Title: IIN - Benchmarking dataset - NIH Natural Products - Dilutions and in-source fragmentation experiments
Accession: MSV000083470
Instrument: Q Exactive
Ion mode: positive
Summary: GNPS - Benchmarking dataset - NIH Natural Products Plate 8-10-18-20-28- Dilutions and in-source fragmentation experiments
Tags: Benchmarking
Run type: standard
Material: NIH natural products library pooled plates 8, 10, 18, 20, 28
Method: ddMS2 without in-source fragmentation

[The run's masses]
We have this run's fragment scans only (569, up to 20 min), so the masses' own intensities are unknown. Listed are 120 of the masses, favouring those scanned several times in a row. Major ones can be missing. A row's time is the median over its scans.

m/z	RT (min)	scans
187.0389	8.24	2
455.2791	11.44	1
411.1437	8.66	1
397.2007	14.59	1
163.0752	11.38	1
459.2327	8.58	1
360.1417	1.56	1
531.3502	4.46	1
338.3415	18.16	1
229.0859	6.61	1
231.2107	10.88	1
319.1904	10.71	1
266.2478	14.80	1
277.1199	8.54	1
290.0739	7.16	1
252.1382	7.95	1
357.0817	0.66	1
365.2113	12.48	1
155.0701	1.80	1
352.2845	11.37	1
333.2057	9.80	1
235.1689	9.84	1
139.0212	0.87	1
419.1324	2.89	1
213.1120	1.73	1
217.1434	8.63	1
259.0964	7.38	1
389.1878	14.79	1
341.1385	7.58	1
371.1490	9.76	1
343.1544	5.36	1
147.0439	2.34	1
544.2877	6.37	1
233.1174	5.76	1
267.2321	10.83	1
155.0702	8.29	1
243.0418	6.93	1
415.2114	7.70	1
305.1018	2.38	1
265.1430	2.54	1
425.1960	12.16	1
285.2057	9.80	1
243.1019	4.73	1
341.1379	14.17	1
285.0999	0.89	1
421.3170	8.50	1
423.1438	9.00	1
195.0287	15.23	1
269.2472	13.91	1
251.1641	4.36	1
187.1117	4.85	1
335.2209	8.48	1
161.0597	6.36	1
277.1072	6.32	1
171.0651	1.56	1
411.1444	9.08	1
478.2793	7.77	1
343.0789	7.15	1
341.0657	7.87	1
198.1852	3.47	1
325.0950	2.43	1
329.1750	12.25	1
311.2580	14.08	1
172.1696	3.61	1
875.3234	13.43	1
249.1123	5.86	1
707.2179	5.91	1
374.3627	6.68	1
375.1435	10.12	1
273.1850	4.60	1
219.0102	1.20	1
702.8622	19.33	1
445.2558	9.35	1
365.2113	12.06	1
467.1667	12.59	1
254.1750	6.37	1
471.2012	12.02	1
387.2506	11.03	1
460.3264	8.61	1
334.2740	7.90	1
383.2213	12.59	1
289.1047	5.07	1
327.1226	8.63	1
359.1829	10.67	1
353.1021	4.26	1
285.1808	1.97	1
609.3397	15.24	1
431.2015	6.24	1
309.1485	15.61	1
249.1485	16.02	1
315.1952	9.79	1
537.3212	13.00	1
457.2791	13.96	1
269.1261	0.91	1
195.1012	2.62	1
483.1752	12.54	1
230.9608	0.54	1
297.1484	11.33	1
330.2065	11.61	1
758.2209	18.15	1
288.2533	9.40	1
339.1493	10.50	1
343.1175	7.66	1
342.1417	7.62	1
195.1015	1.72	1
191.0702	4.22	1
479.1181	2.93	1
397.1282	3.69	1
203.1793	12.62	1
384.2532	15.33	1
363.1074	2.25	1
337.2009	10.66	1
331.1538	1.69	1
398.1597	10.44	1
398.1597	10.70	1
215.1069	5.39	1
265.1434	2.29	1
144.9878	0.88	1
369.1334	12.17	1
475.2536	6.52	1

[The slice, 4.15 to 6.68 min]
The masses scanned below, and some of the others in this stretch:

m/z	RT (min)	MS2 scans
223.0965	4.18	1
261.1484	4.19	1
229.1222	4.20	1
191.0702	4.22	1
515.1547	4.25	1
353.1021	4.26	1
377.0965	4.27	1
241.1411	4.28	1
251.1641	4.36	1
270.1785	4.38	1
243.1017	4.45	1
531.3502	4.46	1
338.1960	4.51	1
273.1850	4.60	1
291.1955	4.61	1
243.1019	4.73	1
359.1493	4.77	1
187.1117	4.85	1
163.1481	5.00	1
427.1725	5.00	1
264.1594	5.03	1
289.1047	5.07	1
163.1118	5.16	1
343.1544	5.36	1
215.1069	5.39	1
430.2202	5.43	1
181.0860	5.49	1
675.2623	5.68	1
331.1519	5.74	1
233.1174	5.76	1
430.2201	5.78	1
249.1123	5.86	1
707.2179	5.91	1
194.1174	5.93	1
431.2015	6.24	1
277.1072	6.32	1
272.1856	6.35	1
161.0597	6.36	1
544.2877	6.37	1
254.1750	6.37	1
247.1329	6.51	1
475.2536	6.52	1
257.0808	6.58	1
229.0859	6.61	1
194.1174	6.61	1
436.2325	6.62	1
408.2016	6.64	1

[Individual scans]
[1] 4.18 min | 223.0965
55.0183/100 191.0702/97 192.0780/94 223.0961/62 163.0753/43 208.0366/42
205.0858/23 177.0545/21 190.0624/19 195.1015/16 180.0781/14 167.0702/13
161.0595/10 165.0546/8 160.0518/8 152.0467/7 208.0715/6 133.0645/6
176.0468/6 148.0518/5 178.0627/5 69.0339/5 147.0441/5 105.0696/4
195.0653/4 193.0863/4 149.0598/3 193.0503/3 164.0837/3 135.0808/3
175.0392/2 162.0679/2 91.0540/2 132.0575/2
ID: [M+H]+ of 3,4,5-trimethoxycinnamic aldehyde (C12H14O4); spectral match. COc1cc(C=CC=O)cc(OC)c1OC.
Peak assignments: 55.0183 C3H3O+ | 133.0645 C9H9O+ (C3H6O3 lost) | 147.0441 C9H7O2+ coumaroyl acylium | 149.0598 C9H9O2+ (C3H6O2 lost) | 161.0595 C10H9O2+ (C2H6O2 lost) | 163.0753 C10H11O2+ (C2H4O2 lost) | 165.0546 C9H9O3+ (C3H6O lost) | 167.0702 C9H11O3+ (C3H4O lost) | 175.0392 C10H7O3+ | 177.0545 C10H9O3+ feruloyl acylium | 180.0781 C10H12O3+• | 190.0624 C11H10O3+• | 191.0702 C11H11O3+ (CH4O lost) | 192.0780 C11H12O3+• | 195.1015 C11H15O3+ (CO lost) | 205.0858 C12H13O3+ (H2O lost) | 223.0961 C12H15O4+ (precursor)

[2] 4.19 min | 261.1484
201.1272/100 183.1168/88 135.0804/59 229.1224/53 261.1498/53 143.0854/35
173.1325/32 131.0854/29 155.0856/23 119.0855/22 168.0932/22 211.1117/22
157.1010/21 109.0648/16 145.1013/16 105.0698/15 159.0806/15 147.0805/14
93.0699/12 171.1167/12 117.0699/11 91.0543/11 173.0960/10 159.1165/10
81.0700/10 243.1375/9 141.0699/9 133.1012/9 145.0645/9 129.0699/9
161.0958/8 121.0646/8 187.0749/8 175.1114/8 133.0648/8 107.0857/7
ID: The ion is C16H21O3+. Confidence 1.00.
Peak assignments: 81.0700 C6H9+ | 91.0543 C7H7+ | 93.0699 C7H9+ | 105.0698 C8H9+ | 107.0857 C8H11+ | 109.0648 C7H9O+ | 117.0699 C9H9+ | 119.0855 C9H11+ | 121.0646 C8H9O+ | 129.0699 C10H9+ | 131.0854 C10H11+ | 133.0648 C9H9O+ | 133.1012 C10H13+ | 135.0804 C9H11O+ | 141.0699 C11H9+ | 143.0854 C11H11+ | 145.0645 C10H9O+ | 145.1013 C11H13+ | 147.0805 C10H11O+ | 155.0856 C12H11+ | 157.1010 C12H13+ | 159.0806 C11H11O+ | 159.1165 C12H15+ | 161.0958 C11H13O+ | 168.0932 C13H12+• | 171.1167 C13H15+ (C3H6O3 lost) | 173.0960 C12H13O+ (C4H8O2 lost) | 173.1325 C13H17+ (C3H4O3 lost) | 175.1114 C12H15O+ (C4H6O2 lost) | 183.1168 C14H15+ (C2H6O3 lost) | 187.0749 C12H11O2+ (C4H10O lost) | 201.1272 C14H17O+ (C2H4O2 lost) | 211.1117 C15H15O+ | 229.1224 C15H17O2+ (CH4O lost) | 243.1375 C16H19O2+ (H2O lost) | 261.1498 C16H21O3+ (precursor)

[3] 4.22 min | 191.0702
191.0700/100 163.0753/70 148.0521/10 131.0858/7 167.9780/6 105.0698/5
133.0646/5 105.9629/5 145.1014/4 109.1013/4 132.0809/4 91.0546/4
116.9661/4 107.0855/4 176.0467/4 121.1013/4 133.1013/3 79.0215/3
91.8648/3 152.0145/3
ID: The ion is C11H11O3+. Confidence 1.00. Likely class: Cinnamic acids and derivatives. May be an in-source fragment.
Peak assignments: 91.0546 C7H7+ | 105.0698 C8H9+ (C3H2O3 lost) | 107.0855 C8H11+ (C3O3 lost) | 133.0646 C9H9O+ (C2H2O2 lost) | 148.0521 C9H8O2+• | 163.0753 C10H11O2+ (CO lost) | 191.0700 C11H11O3+ (precursor)

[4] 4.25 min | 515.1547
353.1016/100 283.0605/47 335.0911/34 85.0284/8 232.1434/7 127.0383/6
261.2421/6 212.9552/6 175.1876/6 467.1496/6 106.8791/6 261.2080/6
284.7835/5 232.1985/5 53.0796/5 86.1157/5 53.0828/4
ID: Neutral losses: C6H10O5 to 353.1016, C6H12O6 to 335.0911. By mass alone: 85.0284 C4H5O2+. No formula scored well. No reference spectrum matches.

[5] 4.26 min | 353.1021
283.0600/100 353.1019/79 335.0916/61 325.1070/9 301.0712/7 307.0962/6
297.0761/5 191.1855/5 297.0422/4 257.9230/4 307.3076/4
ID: The ion is C20H17O6+. Confidence 0.99.
Peak assignments: 283.0600 C16H11O5+ (C4H6O lost) | 297.0761 C17H13O5+ (C3H4O lost) | 301.0712 C16H13O6+ (C4H4 lost) | 307.0962 C19H15O4+ (CH2O2 lost) | 325.1070 C19H17O5+ (CO lost) | 335.0916 C20H15O5+ (H2O lost) | 353.1019 C20H17O6+ (precursor)

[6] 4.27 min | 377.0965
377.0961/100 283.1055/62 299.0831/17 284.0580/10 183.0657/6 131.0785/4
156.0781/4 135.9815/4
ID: Likely Gliovictin, CSC1(CO)C(=O)N(C)C(Cc2ccccc2)(SC)C(=O)N1C or a close isomer (C16H22N2O3S2, [M+Na]+). Confidence 0.73. Likely class: Carboxylic acids and derivatives.
Peak assignments: 156.0781 C9H11NNa+ | 283.1055 C14H16N2NaO3+ (C2H6S2 lost) | 299.0831 C14H16N2NaO2S+ (C2H6OS lost) | 377.0961 C16H22N2NaO3S2+ (precursor)

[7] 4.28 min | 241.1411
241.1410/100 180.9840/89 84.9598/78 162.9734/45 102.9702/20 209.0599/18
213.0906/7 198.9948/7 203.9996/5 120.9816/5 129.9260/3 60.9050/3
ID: Reads as inorganic or metal-containing ion. Confidence 0.80.

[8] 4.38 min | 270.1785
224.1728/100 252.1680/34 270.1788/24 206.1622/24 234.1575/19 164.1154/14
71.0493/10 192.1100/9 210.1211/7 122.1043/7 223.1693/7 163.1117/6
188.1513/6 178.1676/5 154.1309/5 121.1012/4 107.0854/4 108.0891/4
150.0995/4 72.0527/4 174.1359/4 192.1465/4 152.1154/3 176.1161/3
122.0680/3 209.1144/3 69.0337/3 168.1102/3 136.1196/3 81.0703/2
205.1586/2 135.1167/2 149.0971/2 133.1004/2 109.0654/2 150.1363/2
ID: Tentative composition C15H25O4+. What was isolated is the M+1 isotope of that ion.

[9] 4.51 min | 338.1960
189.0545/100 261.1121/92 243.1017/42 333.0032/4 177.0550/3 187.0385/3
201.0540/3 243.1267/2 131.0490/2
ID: Ion C18H28NO5+, likely [M+NH4]+ of C18H24O5; structure open. Confidence 0.99. Likely class: Coumarins and derivatives.
Possible structures for C18H24O5 [M+NH4]+ (probability): COc1ccc2ccc(=O)oc2c1CC(O)C(C)(C)OC(C)C (in silico): 19% | none of these: 81%
Peak assignments: 243.1017 C15H15O3+ | 261.1121 C15H17O4+

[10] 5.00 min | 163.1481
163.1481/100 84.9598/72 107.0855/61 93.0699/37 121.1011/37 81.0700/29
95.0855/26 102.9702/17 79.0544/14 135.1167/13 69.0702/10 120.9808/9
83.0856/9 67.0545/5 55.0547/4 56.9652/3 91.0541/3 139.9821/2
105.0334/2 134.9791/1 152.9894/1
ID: The ion is C12H19+. Confidence 0.99.
Peak assignments: 55.0547 C4H7+ | 67.0545 C5H7+ (C7H12 lost) | 69.0702 C5H9+ (C7H10 lost) | 79.0544 C6H7+ (C6H12 lost) | 81.0700 C6H9+ (C6H10 lost) | 83.0856 C6H11+ (C6H8 lost) | 91.0541 C7H7+ (C5H12 lost) | 93.0699 C7H9+ (C5H10 lost) | 95.0855 C7H11+ (C5H8 lost) | 107.0855 C8H11+ (C4H8 lost) | 121.1011 C9H13+ (C3H6 lost) | 135.1167 C10H15+ (C2H4 lost) | 163.1481 C12H19+ (precursor)

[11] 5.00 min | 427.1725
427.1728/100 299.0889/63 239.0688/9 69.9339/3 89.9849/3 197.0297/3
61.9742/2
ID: Likely Asteltoxin C, COc1cc(=O)oc(C=CC=CC=CC2OC3OC(C)C(C)(O)C3(C)C2O)c1C (C22H28O7, [M+Na]+). Confidence 0.71.
Possible structures for C22H28O7 [M+Na]+ (probability): Asteltoxin C, COc1cc(=O)oc(C=CC=CC=CC2OC3OC(C)C(C)(O)C3(C)C2O)c1C: 71% | none of these: 29%
Peak assignments: 299.0889 C15H16NaO5+ | 427.1728 C22H28NaO7+ (precursor)

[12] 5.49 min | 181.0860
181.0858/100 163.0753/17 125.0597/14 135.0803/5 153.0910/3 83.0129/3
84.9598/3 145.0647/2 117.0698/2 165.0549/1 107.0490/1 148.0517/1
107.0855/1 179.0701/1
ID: [M+H]+ of C10H12O3; a weak lead is 6-ethyl-2,4-dihydroxy-3-methylbenzaldehyde, CCc1cc(O)c(C)c(O)c1C=O or something close to it. Confidence 0.57.
Possible structures for C10H12O3 [M+H]+ (probability): 6-ethyl-2,4-dihydroxy-3-methylbenzaldehyde, CCc1cc(O)c(C)c(O)c1C=O: 35% | 2-ethyl-4,6-dihydroxy-3-methylbenzaldehyde, CCc1c(C)c(O)cc(O)c1C=O: 4% | 2,4-Dihydroxy-3,5,6-trimethylbenzaldehyde, Cc1c(C)c(C=O)c(O)c(C)c1O: 3% | none of these: 58%
Peak assignments: 83.0129 C4H3O2+ (C6H10O lost) | 107.0490 C7H7O+ (C3H6O2 lost) | 107.0855 C8H11+ (C2H2O3 lost) | 117.0698 C9H9+ (CH2O2 + H2O lost) | 125.0597 C7H9O2+ (C3H4O lost) | 135.0803 C9H11O+ (CH2O2 lost) | 145.0647 C10H9O+ (2 H2O lost) | 153.0910 C9H13O2+ (CO lost) | 163.0753 C10H11O2+ (H2O lost) | 165.0549 C9H9O3+ (CH4 lost) | 181.0858 C10H13O3+ (precursor)

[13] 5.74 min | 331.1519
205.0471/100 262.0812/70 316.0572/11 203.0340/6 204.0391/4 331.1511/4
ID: Tentative composition C17H24NaO5+. Confidence 0.72.
Possible structures for C17H24O5 [M+Na]+ (probability): Neovasinin, CCC(C)C=C(C)C1OCc2c(oc(=O)c(C)c2O)C1(C)O: 11% | none of these: 89%
Peak assignments: 205.0471 C9H10NaO4+ | 262.0812 C12H15NaO5+• | 331.1511 C17H24NaO5+ (precursor)

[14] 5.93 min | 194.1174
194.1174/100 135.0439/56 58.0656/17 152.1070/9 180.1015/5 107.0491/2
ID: [M]+ of C11H16NO2; best candidate, uncertain: (4-carboxyphenyl)methyl-trimethylazanium, C[N+](C)(C)Cc1ccc(C(=O)O)cc1. Confidence 0.57.
Possible structures for C11H16NO2 [M]+ (probability): (4-carboxyphenyl)methyl-trimethylazanium, C[N+](C)(C)Cc1ccc(C(=O)O)cc1: 57% | (3-carboxyphenyl)methyl-trimethylazanium, C[N+](C)(C)Cc1cccc(C(=O)O)c1: 6% | none of these: 37%
Peak assignments: 58.0656 C3H8N+ | 107.0491 C7H7O+ (C4H9NO lost) | 135.0439 C8H7O2+ (C3H9N lost) | 152.1070 C9H14NO+ (C2H2O lost) | 180.1015 C10H14NO2+ (CH2 lost) | 194.1174 C11H16NO2+ (precursor)

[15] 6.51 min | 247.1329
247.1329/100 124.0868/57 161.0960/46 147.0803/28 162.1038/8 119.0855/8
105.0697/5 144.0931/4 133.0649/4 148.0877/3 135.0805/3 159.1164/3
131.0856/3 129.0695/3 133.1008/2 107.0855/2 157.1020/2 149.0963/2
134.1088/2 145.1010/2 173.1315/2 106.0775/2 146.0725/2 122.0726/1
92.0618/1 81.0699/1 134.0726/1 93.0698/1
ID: Ion C15H19O3+, likely [M+H]+ of C15H18O3; structure open. Confidence 0.82.
Possible structures for C15H18O3 [M+H]+ (probability): Leucodin, CC1=CC(=O)C2=C(C)CCC3C(C)C(=O)OC3C12: 12% | C=C1C(=O)OC2CC(C)C3CC(=O)C(C)=C3CC12: 4% | none of these: 84%
Peak assignments: 105.0697 C8H9+ | 107.0855 C8H11+ | 119.0855 C9H11+ | 129.0695 C10H9+ | 131.0856 C10H11+ | 133.0649 C9H9O+ | 133.1008 C10H13+ | 135.0805 C9H11O+ | 147.0803 C10H11O+ | 159.1164 C12H15+ (C3H4O3 lost) | 161.0960 C11H13O+ (C4H6O2 lost) | 162.1038 C11H14O+• | 247.1329 C15H19O3+ (precursor)

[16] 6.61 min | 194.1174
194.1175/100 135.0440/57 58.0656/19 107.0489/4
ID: [M]+ of C11H16NO2; best candidate, uncertain: (4-carboxyphenyl)methyl-trimethylazanium, C[N+](C)(C)Cc1ccc(C(=O)O)cc1. Confidence 0.58.
Possible structures for C11H16NO2 [M]+ (probability): (4-carboxyphenyl)methyl-trimethylazanium, C[N+](C)(C)Cc1ccc(C(=O)O)cc1: 58% | (3-carboxyphenyl)methyl-trimethylazanium, C[N+](C)(C)Cc1cccc(C(=O)O)c1: 6% | none of these: 36%
Peak assignments: 58.0656 C3H8N+ | 107.0489 C7H7O+ (C4H9NO lost) | 135.0440 C8H7O2+ (C3H9N lost) | 194.1175 C11H16NO2+ (precursor)

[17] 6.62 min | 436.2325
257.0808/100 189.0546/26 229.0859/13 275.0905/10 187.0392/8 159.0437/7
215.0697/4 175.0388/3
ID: Ion C23H34NO7+, likely [M+NH4]+ of C23H30O7; structure open. Some main peaks are unassigned, so the spectrum may be mixed.

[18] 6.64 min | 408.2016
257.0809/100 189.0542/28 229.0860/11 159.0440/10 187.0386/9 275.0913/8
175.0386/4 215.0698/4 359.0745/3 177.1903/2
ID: Ion C21H30NO7+, likely [M+NH4]+ of C21H26O7; structure open. Some main peaks are unassigned, so the spectrum may be mixed.

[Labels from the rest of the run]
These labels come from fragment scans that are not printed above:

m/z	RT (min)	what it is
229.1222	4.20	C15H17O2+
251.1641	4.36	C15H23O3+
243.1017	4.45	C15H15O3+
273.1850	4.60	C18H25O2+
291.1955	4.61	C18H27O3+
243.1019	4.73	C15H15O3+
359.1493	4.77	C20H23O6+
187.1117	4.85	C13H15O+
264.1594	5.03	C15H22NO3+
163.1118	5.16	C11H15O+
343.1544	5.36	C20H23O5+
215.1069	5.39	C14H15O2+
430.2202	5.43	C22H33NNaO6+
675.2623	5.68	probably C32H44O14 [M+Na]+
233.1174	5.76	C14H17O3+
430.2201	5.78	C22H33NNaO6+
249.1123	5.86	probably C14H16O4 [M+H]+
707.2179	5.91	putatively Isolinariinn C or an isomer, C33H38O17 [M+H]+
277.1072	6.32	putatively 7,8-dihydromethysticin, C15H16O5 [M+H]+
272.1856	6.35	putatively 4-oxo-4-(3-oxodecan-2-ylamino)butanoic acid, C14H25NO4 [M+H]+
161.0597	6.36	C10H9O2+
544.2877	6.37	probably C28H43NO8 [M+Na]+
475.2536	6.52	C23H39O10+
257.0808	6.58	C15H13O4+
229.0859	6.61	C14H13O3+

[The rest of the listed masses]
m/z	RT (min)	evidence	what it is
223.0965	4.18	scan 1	putatively 3,4,5-trimethoxycinnamic aldehyde, C12H14O4 [M+H]+
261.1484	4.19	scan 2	C16H21O3+
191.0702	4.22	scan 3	C11H11O3+
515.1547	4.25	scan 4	unknown
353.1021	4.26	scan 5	C20H17O6+
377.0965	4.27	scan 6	likely Gliovictin or an isomer, C16H22N2O3S2 [M+Na]+
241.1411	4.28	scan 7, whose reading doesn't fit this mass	unknown
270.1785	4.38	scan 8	perhaps an isotope peak of C15H25O4+
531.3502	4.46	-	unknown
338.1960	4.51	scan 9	probably C18H24O5 [M+NH4]+
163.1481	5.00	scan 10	C12H19+
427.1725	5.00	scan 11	likely Asteltoxin C, C22H28O7 [M+Na]+
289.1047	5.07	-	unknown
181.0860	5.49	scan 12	tentatively 6-ethyl-2,4-dihydroxy-3-methylbenzaldehyde or an isomer, C10H12O3 [M+H]+
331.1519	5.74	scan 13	tentatively C17H24NaO5+
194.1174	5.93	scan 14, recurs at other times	tentatively (4-carboxyphenyl)methyl-trimethylazanium, C11H16NO2 [M]+, usually a lab contaminant (perhaps background, or a peak's tail)
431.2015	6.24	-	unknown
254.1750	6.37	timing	probably [M+H-H2O]+ of the molecule that gives 272.1856 (putatively 4-oxo-4-(3-oxodecan-2-ylamino)butanoic acid)
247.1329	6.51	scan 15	probably C15H18O3 [M+H]+
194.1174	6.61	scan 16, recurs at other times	tentatively (4-carboxyphenyl)methyl-trimethylazanium, C11H16NO2 [M]+, usually a lab contaminant (perhaps background, or a peak's tail)
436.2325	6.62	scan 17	probably C23H30O7 [M+NH4]+ (the spectrum may be mixed)
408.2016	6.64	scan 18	probably C21H26O7 [M+NH4]+ (the spectrum may be mixed)

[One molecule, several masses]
- At 6.35 min, 2 masses probably come from one molecule, putatively 4-oxo-4-(3-oxodecan-2-ylamino)butanoic acid (C14H25NO4): 272.1856 [M+H]+ and 254.1750 [M+H-H2O]+.